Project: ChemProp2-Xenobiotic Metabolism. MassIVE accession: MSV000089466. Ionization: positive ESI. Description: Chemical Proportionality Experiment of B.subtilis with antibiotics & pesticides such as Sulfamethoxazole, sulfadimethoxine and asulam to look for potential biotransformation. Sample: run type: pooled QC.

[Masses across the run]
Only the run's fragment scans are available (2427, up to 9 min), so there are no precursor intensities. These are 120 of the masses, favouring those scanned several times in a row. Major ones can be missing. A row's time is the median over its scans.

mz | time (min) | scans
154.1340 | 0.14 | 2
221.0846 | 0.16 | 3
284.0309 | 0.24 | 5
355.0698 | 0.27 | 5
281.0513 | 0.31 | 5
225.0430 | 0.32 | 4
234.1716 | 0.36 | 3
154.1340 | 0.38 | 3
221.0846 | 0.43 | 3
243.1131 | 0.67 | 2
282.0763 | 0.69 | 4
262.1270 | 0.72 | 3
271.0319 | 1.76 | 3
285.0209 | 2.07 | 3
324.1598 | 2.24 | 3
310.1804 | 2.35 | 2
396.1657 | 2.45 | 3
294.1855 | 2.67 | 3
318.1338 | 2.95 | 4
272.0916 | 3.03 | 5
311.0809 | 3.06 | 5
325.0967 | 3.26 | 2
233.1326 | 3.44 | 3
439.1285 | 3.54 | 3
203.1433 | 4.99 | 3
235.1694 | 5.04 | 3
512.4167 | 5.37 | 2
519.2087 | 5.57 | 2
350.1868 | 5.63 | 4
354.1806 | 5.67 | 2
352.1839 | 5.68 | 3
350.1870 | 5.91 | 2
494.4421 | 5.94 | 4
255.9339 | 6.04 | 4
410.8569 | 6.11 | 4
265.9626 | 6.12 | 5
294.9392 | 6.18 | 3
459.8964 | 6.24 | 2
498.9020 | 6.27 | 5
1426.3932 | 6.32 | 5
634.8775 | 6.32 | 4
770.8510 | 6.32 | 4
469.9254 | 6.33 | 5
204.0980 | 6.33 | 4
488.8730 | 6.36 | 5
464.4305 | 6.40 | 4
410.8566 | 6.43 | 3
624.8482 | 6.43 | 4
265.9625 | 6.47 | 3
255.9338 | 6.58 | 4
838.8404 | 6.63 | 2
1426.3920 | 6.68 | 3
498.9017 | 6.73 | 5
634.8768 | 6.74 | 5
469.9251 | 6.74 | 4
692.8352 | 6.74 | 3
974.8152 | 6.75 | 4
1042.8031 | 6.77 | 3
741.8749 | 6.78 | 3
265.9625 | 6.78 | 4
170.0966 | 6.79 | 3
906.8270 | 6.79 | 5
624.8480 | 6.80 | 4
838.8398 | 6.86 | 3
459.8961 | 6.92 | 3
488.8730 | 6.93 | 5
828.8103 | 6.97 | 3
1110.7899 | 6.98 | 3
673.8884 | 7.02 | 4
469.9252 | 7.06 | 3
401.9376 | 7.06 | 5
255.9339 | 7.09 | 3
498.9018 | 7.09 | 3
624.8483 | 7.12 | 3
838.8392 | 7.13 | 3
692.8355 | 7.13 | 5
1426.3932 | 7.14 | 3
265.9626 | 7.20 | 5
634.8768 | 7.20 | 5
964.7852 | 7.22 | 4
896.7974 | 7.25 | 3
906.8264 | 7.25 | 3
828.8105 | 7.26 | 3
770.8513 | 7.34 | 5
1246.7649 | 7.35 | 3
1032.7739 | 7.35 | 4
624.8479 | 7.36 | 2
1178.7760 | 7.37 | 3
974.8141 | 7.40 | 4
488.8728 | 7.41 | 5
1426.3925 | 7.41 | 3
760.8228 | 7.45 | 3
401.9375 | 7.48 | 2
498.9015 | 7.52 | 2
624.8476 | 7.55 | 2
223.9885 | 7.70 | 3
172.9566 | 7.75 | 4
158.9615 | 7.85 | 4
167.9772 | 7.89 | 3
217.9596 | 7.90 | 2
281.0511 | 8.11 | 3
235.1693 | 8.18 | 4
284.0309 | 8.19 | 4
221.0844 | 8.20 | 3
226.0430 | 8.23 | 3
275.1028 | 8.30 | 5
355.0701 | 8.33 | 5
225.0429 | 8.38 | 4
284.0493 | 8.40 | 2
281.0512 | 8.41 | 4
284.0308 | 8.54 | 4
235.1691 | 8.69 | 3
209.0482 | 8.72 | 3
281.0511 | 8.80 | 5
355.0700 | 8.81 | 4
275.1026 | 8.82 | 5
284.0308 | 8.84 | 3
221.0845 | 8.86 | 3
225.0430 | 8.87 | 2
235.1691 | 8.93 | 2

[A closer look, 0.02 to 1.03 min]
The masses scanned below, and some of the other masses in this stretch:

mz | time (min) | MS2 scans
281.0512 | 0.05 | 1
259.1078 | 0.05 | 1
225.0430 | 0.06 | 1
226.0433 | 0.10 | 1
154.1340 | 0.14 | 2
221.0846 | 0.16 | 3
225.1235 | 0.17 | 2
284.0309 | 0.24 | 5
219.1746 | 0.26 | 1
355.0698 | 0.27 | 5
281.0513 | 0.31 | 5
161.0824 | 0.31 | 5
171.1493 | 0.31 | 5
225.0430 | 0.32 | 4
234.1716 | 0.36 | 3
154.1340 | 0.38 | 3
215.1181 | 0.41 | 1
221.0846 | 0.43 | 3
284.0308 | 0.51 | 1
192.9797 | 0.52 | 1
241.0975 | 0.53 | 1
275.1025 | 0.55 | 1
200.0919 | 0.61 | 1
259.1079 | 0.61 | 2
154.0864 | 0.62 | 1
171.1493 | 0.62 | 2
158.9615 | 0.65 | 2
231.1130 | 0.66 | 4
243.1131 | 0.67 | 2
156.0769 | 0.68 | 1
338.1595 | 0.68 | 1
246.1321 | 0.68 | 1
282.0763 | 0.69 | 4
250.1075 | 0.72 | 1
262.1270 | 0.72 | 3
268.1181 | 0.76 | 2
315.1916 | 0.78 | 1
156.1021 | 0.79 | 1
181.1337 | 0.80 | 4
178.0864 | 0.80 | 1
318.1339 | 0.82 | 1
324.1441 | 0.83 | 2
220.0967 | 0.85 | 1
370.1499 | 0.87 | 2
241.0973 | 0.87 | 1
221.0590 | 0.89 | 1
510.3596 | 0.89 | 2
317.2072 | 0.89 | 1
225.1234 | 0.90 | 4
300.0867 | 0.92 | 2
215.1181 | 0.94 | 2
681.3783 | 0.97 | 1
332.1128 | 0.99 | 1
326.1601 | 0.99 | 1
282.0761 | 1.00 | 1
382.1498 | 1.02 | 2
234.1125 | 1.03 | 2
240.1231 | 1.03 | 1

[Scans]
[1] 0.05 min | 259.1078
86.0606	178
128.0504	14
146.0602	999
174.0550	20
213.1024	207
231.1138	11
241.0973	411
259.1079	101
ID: The ion is C14H15N2O3+. Estimated probability 1.00.
Peak assignments:
86.0606 = C4H8NO+
146.0602 = C9H8NO+
213.1024 = C13H13N2O+
241.0973 = C14H13N2O2+
259.1079 = precursor
Structure candidates for C14H14N2O3 [M+H]+, most likely first:
O=C1C(=Cc2ccccc2)NC(=O)C2(O)CCCN12 0.14
O=C1CCCN1C(=O)Cc1c[nH]c2ccc(O)cc12 (in silico) 0.05
something else 0.81

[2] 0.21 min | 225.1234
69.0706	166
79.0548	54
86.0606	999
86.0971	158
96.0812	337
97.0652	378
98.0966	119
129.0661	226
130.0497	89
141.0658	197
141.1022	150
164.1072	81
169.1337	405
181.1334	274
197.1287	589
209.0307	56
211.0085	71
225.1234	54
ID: The ion is C11H17N2O3+. Estimated probability 1.00.
Peak assignments:
69.0706 = C5H9+
79.0548 = C6H7+
86.0606 = C4H8NO+
86.0971 = C5H12N+
96.0812 = C6H10N+
97.0652 = C6H9O+
98.0966 = C6H12N+
129.0661 = C5H9N2O2+
130.0497 = C5H8NO3+
141.0658 = C6H9N2O2+
141.1022 = C7H13N2O+
164.1072 = C10H14NO+
169.1337 = C9H17N2O+
181.1334 = C10H17N2O+
197.1287 = C10H17N2O2+
225.1234 = precursor

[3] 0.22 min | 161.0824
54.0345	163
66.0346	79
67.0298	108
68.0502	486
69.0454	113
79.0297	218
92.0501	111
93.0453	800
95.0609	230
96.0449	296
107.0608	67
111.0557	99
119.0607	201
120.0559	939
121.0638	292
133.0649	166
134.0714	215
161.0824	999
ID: The ion is C8H9N4+. Estimated probability 1.00.
Peak assignments:
54.0345 = C3H4N+
66.0346 = C4H4N+
67.0298 = C3H3N2+
68.0502 = C4H6N+
69.0454 = C3H5N2+
79.0297 = C4H3N2+
92.0501 = C6H6N+
93.0453 = C5H5N2+
95.0609 = C5H7N2+
107.0608 = C6H7N2+
119.0607 = C7H7N2+
120.0559 = C6H6N3+
121.0638 = C6H7N3+•
134.0714 = C7H8N3+
161.0824 = precursor

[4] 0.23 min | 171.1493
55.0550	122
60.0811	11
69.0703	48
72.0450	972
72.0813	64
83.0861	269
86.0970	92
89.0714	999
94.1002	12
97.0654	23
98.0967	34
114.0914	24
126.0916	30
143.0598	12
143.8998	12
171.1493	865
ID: Likely formula C9H18N2O ([M+H]+, ion C9H19N2O+). Estimated probability 0.94.
Peak assignments:
55.0550 = C4H7+
69.0703 = C5H9+
72.0450 = C3H6NO+
72.0813 = C4H10N+
83.0861 = C6H11+
86.0970 = C5H12N+
89.0714 = C3H9N2O+
171.1493 = precursor
Structure candidates for C9H18N2O [M+H]+, most likely first:
3-Cyclohexyl-1,1-dimethylurea, CN(C)C(=O)NC1CCCCC1 0.24
something else 0.76

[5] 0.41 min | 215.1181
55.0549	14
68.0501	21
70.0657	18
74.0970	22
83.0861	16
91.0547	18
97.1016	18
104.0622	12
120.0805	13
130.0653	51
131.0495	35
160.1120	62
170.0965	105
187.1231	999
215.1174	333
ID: The ion is C13H15N2O+. Estimated probability 0.99.
Peak assignments:
130.0653 = C9H8N+
160.1120 = C11H14N+
170.0965 = C12H12N+
187.1231 = C12H15N2+
215.1174 = precursor

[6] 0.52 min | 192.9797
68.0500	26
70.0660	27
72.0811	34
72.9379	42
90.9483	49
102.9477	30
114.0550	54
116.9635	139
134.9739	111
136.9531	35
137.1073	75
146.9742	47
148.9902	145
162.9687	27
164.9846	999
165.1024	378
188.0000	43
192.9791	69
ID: Reads as inorganic or metal-containing ion. Estimated probability 0.80.

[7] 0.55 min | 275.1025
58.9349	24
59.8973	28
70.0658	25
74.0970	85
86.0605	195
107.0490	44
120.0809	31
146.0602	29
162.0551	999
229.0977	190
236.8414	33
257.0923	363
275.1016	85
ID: Likely formula C14H14N2O4 ([M+H]+, ion C14H15N2O4+). Estimated probability 0.95.
Peak assignments:
86.0605 = C4H8NO+
107.0490 = C7H7O+
162.0551 = C9H8NO2+
229.0977 = C13H13N2O2+
257.0923 = C14H13N2O3+
275.1016 = precursor
Structure candidates for C14H14N2O4 [M+H]+, most likely first:
4-[(4-oxo-1H-quinoline-2-carbonyl)amino]butanoic acid, O=C(O)CCCNC(=O)c1cc(=O)c2ccccc2[nH]1 0.13
O=C1NC(=Cc2ccc(O)cc2)C(=O)N2CC(O)CC12 (in silico) 0.04
something else 0.83

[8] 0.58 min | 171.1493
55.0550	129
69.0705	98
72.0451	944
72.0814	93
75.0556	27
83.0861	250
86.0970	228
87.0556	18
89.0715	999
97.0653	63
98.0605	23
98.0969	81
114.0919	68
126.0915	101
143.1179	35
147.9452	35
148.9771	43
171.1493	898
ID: Likely formula C9H18N2O ([M+H]+, ion C9H19N2O+). Estimated probability 0.94.
Peak assignments:
55.0550 = C4H7+
69.0705 = C5H9+
72.0451 = C3H6NO+
72.0814 = C4H10N+
83.0861 = C6H11+
86.0970 = C5H12N+
89.0715 = C3H9N2O+
97.0653 = C6H9O+
98.0969 = C6H12N+
114.0919 = C6H12NO+
126.0915 = C7H12NO+
171.1493 = precursor
Structure candidates for C9H18N2O [M+H]+, most likely first:
3-Cyclohexyl-1,1-dimethylurea, CN(C)C(=O)NC1CCCCC1 0.24
something else 0.76

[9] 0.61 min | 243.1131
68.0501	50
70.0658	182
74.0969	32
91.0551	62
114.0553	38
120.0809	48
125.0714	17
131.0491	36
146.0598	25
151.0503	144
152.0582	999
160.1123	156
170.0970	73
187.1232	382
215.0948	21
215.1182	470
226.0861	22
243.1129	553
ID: The ion is C14H15N2O2+. Estimated probability 1.00.
Peak assignments:
68.0501 = C4H6N+
70.0658 = C4H8N+
91.0551 = C7H7+
120.0809 = C8H10N+
151.0503 = C7H7N2O2+
152.0582 = C7H8N2O2+•
160.1123 = C11H14N+
170.0970 = C12H12N+
187.1232 = C12H15N2+
215.1182 = C13H15N2O+
243.1129 = precursor

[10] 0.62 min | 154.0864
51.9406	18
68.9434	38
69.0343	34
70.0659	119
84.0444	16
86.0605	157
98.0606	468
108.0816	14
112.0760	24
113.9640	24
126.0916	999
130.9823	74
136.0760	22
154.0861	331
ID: The ion is C8H12NO2+. Estimated probability 1.00.
Peak assignments:
70.0659 = C4H8N+
86.0605 = C4H8NO+
98.0606 = C5H8NO+
126.0916 = C7H12NO+
154.0861 = precursor

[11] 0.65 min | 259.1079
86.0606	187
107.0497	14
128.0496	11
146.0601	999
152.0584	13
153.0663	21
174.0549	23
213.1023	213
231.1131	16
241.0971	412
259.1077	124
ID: The ion is C14H15N2O3+. Estimated probability 1.00.
Peak assignments:
86.0606 = C4H8NO+
146.0601 = C9H8NO+
213.1023 = C13H13N2O+
241.0971 = C14H13N2O2+
259.1077 = precursor
Structure candidates for C14H14N2O3 [M+H]+, most likely first:
O=C1C(=Cc2ccccc2)NC(=O)C2(O)CCCN12 0.14
O=C1CCCN1C(=O)Cc1c[nH]c2ccc(O)cc12 (in silico) 0.05
something else 0.81

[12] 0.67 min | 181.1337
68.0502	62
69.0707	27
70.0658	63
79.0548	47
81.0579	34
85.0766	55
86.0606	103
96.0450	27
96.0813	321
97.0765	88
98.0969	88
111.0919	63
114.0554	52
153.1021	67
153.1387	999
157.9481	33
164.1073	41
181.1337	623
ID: The ion is C10H17N2O+. Estimated probability 1.00. Class: Carboxylic acids and derivatives.
Peak assignments:
68.0502 = C4H6N+
70.0658 = C4H8N+
79.0548 = C6H7+
85.0766 = C4H9N2+
86.0606 = C4H8NO+
96.0813 = C6H10N+
97.0765 = C5H9N2+
98.0969 = C6H12N+
111.0919 = C6H11N2+
153.1021 = C8H13N2O+
153.1387 = C9H17N2+
164.1073 = C10H14NO+
181.1337 = precursor

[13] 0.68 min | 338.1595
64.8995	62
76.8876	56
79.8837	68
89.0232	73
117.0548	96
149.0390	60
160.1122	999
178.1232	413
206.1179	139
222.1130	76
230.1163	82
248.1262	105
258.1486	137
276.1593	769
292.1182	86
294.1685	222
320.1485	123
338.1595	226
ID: Likely formula C17H23NO6 ([M+H]+, ion C17H24NO6+). Estimated probability 0.71.
Peak assignments:
89.0232 = C3H5O3+
117.0548 = C5H9O3+
160.1122 = C11H14N+
178.1232 = C11H16NO+
206.1179 = C12H16NO2+
222.1130 = C12H16NO3+
258.1486 = C16H20NO2+
276.1593 = C16H22NO3+
292.1182 = C15H18NO5+
338.1595 = precursor

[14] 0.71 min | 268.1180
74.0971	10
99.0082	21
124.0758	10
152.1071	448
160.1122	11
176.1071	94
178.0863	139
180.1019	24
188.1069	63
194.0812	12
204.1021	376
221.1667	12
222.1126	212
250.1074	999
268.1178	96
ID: Likely formula C13H17NO5 ([M+H]+, ion C13H18NO5+). Estimated probability 0.89.
Peak assignments:
152.1071 = C9H14NO+
176.1071 = C11H14NO+
178.0863 = C10H12NO2+
188.1069 = C12H14NO+
204.1021 = C12H14NO2+
222.1126 = C12H16NO3+
250.1074 = C13H16NO4+
268.1178 = precursor

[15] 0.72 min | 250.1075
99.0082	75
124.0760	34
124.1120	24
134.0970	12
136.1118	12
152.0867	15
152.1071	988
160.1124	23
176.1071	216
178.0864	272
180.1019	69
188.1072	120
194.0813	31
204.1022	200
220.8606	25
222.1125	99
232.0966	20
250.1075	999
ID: Elutes with scan 14, and together they fit one molecule, C13H17NO5, as [M+H]+ there and [M+H-H2O]+ here. So this ion is probably C13H16NO4+.
Peak assignments:
99.0082 = C4H3O3+
152.1071 = C9H14NO+
176.1071 = C11H14NO+
178.0864 = C10H12NO2+
180.1019 = C10H14NO2+
188.1072 = C12H14NO+
204.1022 = C12H14NO2+
222.1125 = C12H16NO3+
250.1075 = precursor

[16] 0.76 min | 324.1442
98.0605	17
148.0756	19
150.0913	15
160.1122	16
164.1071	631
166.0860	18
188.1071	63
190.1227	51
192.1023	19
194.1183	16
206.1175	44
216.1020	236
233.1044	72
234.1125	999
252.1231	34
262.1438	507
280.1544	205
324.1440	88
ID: Best ion formula, uncertain: C16H22NO6+. Estimated probability 0.63.
Peak assignments:
164.1071 = C10H14NO+
188.1071 = C12H14NO+
190.1227 = C12H16NO+
206.1175 = C12H16NO2+
216.1020 = C13H14NO2+
234.1125 = C13H16NO3+
262.1438 = C15H20NO3+
280.1544 = C15H22NO4+
324.1440 = precursor

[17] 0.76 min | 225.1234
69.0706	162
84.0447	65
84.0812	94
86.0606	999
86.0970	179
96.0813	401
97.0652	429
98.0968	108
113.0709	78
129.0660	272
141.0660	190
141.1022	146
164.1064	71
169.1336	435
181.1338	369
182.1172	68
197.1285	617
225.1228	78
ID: The ion is C11H17N2O3+. Estimated probability 1.00.
Peak assignments:
69.0706 = C5H9+
84.0447 = C4H6NO+
84.0812 = C5H10N+
86.0606 = C4H8NO+
86.0970 = C5H12N+
96.0813 = C6H10N+
97.0652 = C6H9O+
98.0968 = C6H12N+
113.0709 = C5H9N2O+
129.0660 = C5H9N2O2+
141.0660 = C6H9N2O2+
141.1022 = C7H13N2O+
164.1064 = C10H14NO+
169.1336 = C9H17N2O+
181.1338 = C10H17N2O+
182.1172 = C10H16NO2+
197.1285 = C10H17N2O2+
225.1228 = precursor

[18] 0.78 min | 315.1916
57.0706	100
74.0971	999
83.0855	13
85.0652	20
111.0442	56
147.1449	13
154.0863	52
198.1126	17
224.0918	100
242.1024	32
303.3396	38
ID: By mass alone: 154.0863 C8H12NO2+, 111.0442 C6H7O2+. Formula: undetermined. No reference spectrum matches.

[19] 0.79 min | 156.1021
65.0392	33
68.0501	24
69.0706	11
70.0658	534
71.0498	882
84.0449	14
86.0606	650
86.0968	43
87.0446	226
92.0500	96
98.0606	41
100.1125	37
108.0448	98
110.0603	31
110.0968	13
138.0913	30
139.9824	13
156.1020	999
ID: The ion is C8H14NO2+. Estimated probability 1.00.
Peak assignments:
70.0658 = C4H8N+
71.0498 = C4H7O+
86.0606 = C4H8NO+
86.0968 = C5H12N+
87.0446 = C4H7O2+
92.0500 = C6H6N+
98.0606 = C5H8NO+
100.1125 = C6H14N+
108.0448 = C6H6NO+
156.1020 = precursor

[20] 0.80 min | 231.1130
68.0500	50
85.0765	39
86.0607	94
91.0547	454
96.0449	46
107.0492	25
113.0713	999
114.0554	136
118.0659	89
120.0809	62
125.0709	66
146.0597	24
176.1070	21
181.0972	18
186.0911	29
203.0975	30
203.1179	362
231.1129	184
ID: Likely formula C13H14N2O2 ([M+H]+, ion C13H15N2O2+). Estimated probability 0.71.
Peak assignments:
68.0500 = C4H6N+
86.0607 = C4H8NO+
91.0547 = C7H7+
96.0449 = C5H6NO+
113.0713 = C5H9N2O+
114.0554 = C5H8NO2+
118.0659 = C8H8N+
120.0809 = C8H10N+
125.0709 = C6H9N2O+
203.1179 = C12H15N2O+
231.1129 = precursor

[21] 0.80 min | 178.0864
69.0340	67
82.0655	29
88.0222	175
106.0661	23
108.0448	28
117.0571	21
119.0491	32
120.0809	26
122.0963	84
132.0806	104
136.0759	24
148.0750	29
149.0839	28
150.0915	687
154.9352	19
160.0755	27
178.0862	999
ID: The ion is C10H12NO2+. Another ion of the same compound would help confirm this. Estimated probability 0.93.
Peak assignments:
69.0340 = C4H5O+
82.0655 = C5H8N+
108.0448 = C6H6NO+
119.0491 = C8H7O+
122.0963 = C8H12N+
132.0806 = C9H10N+
150.0915 = C9H12NO+
178.0862 = precursor

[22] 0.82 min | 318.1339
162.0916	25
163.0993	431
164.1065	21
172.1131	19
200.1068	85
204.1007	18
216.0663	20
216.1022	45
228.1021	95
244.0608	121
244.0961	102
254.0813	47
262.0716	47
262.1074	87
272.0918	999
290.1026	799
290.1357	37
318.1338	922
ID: Likely formula C17H19NO5 ([M+H]+, ion C17H20NO5+). Estimated probability 0.84.
Peak assignments:
163.0993 = C10H13NO+•
200.1068 = C13H14NO+
216.1022 = C13H14NO2+
228.1021 = C14H14NO2+
244.0608 = C13H10NO4+
254.0813 = C15H12NO3+
262.0716 = C13H12NO5+
262.1074 = C14H16NO4+
272.0918 = C15H14NO4+
290.1026 = C15H16NO5+
318.1338 = precursor

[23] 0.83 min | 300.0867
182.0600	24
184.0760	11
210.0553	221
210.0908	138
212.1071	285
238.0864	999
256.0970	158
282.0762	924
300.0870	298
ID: Likely formula C16H13NO5 ([M+H]+, ion C16H14NO5+). Estimated probability 0.91.
Peak assignments:
210.0553 = C13H8NO2+
210.0908 = C14H12NO+
212.1071 = C14H14NO+
238.0864 = C15H12NO2+
256.0970 = C15H14NO3+
282.0762 = C16H12NO4+
300.0870 = precursor

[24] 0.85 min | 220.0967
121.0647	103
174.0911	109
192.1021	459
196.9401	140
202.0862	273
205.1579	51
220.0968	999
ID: The ion is C12H14NO3+. Estimated probability 0.97.
Peak assignments:
121.0647 = C8H9O+
174.0911 = C11H12NO+
192.1021 = C11H14NO2+
202.0862 = C12H12NO2+
220.0968 = precursor

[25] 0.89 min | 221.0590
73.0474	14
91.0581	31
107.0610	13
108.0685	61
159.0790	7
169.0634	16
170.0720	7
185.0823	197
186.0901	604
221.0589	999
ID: Likely formula C10H9ClN4 ([M+H]+, ion C10H10ClN4+). Estimated probability 0.98.
Peak assignments:
108.0685 = C6H8N2+•
185.0823 = C10H9N4+
186.0901 = C10H10N4+•
221.0589 = precursor
Structure candidates for C10H9ClN4 [M+H]+, most likely first:
4-N-(6-chloropyridazin-3-yl)benzene-1,4-diamine, Nc1ccc(Nc2ccc(Cl)nn2)cc1 0.15
4-N-(5-chloropyrimidin-2-yl)benzene-1,4-diamine, Nc1ccc(Nc2ncc(Cl)cn2)cc1 0.04
Nc1ccc(Nc2nccc(Cl)n2)cc1 (in silico) 0.03
something else 0.78

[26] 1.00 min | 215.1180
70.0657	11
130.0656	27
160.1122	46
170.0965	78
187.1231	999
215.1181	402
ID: The ion is C13H15N2O+. Estimated probability 0.99.
Peak assignments:
160.1122 = C11H14N+
170.0965 = C12H12N+
187.1231 = C12H15N2+
215.1181 = precursor

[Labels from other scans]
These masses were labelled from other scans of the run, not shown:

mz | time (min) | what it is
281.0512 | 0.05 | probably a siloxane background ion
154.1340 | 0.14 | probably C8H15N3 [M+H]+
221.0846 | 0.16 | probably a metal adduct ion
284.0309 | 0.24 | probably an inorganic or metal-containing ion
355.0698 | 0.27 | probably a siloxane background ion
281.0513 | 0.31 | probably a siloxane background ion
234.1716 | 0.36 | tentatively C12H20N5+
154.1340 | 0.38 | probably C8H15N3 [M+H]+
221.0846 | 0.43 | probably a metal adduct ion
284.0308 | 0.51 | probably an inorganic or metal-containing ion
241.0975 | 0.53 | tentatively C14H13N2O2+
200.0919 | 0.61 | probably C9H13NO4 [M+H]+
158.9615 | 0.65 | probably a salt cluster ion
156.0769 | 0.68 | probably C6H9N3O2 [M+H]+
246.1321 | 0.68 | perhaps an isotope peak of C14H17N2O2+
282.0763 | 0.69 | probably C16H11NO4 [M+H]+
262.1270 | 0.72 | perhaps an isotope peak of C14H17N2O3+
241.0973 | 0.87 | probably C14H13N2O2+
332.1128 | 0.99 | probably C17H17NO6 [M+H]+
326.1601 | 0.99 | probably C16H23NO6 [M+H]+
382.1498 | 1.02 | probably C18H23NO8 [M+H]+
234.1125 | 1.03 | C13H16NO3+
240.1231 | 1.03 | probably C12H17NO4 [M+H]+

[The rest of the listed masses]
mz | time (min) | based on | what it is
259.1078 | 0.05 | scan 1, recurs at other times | C14H15N2O3+ (perhaps background, or a peak's tail)
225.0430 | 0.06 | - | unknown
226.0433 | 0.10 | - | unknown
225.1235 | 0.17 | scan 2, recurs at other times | C11H17N2O3+ (perhaps background, or a peak's tail)
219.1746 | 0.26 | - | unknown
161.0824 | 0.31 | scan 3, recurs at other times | C8H9N4+ (perhaps background, or a peak's tail)
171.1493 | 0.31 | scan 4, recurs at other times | probably C9H18N2O [M+H]+ (perhaps background, or a peak's tail)
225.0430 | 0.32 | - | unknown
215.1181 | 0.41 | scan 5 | C13H15N2O+
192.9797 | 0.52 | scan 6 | probably an inorganic or metal-containing ion
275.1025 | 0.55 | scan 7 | probably C14H14N2O4 [M+H]+
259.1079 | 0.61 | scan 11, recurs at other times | C14H15N2O3+ (perhaps background, or a peak's tail)
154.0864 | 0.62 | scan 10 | C8H12NO2+
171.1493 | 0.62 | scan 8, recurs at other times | probably C9H18N2O [M+H]+ (perhaps background, or a peak's tail)
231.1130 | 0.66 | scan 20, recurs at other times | probably C13H14N2O2 [M+H]+ (perhaps background, or a peak's tail)
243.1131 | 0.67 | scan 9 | C14H15N2O2+
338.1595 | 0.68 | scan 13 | probably C17H23NO6 [M+H]+
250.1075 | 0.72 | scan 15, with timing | probably [M+H-H2O]+ of the molecule that gives 268.1181 (C13H17NO5)
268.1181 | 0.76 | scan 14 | probably C13H17NO5 [M+H]+
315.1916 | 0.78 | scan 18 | unknown
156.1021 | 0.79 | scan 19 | C8H14NO2+
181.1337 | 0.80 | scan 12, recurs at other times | C10H17N2O+ (perhaps background, or a peak's tail)
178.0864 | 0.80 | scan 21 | probably C10H12NO2+
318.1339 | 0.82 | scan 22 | probably C17H19NO5 [M+H]+
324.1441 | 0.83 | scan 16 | tentatively C16H22NO6+
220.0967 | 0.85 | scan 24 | C12H14NO3+
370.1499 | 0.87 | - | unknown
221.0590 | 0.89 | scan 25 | probably C10H9ClN4 [M+H]+
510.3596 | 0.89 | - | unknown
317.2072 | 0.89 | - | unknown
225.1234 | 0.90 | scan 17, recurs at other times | C11H17N2O3+ (perhaps background, or a peak's tail)
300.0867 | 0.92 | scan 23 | probably C16H13NO5 [M+H]+
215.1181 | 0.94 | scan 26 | C13H15N2O+
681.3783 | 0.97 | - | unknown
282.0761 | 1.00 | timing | probably [M+H-H2O]+ of the molecule that gives 300.0867 (C16H13NO5)

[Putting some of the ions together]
- At 0.76 min, 2 masses probably come from one molecule, C13H17NO5: 268.1181 [M+H]+ and 250.1075 [M+H-H2O]+.
- At 0.92 min, 2 masses probably come from one molecule, C16H13NO5: 300.0867 [M+H]+ and 282.0761 [M+H-H2O]+.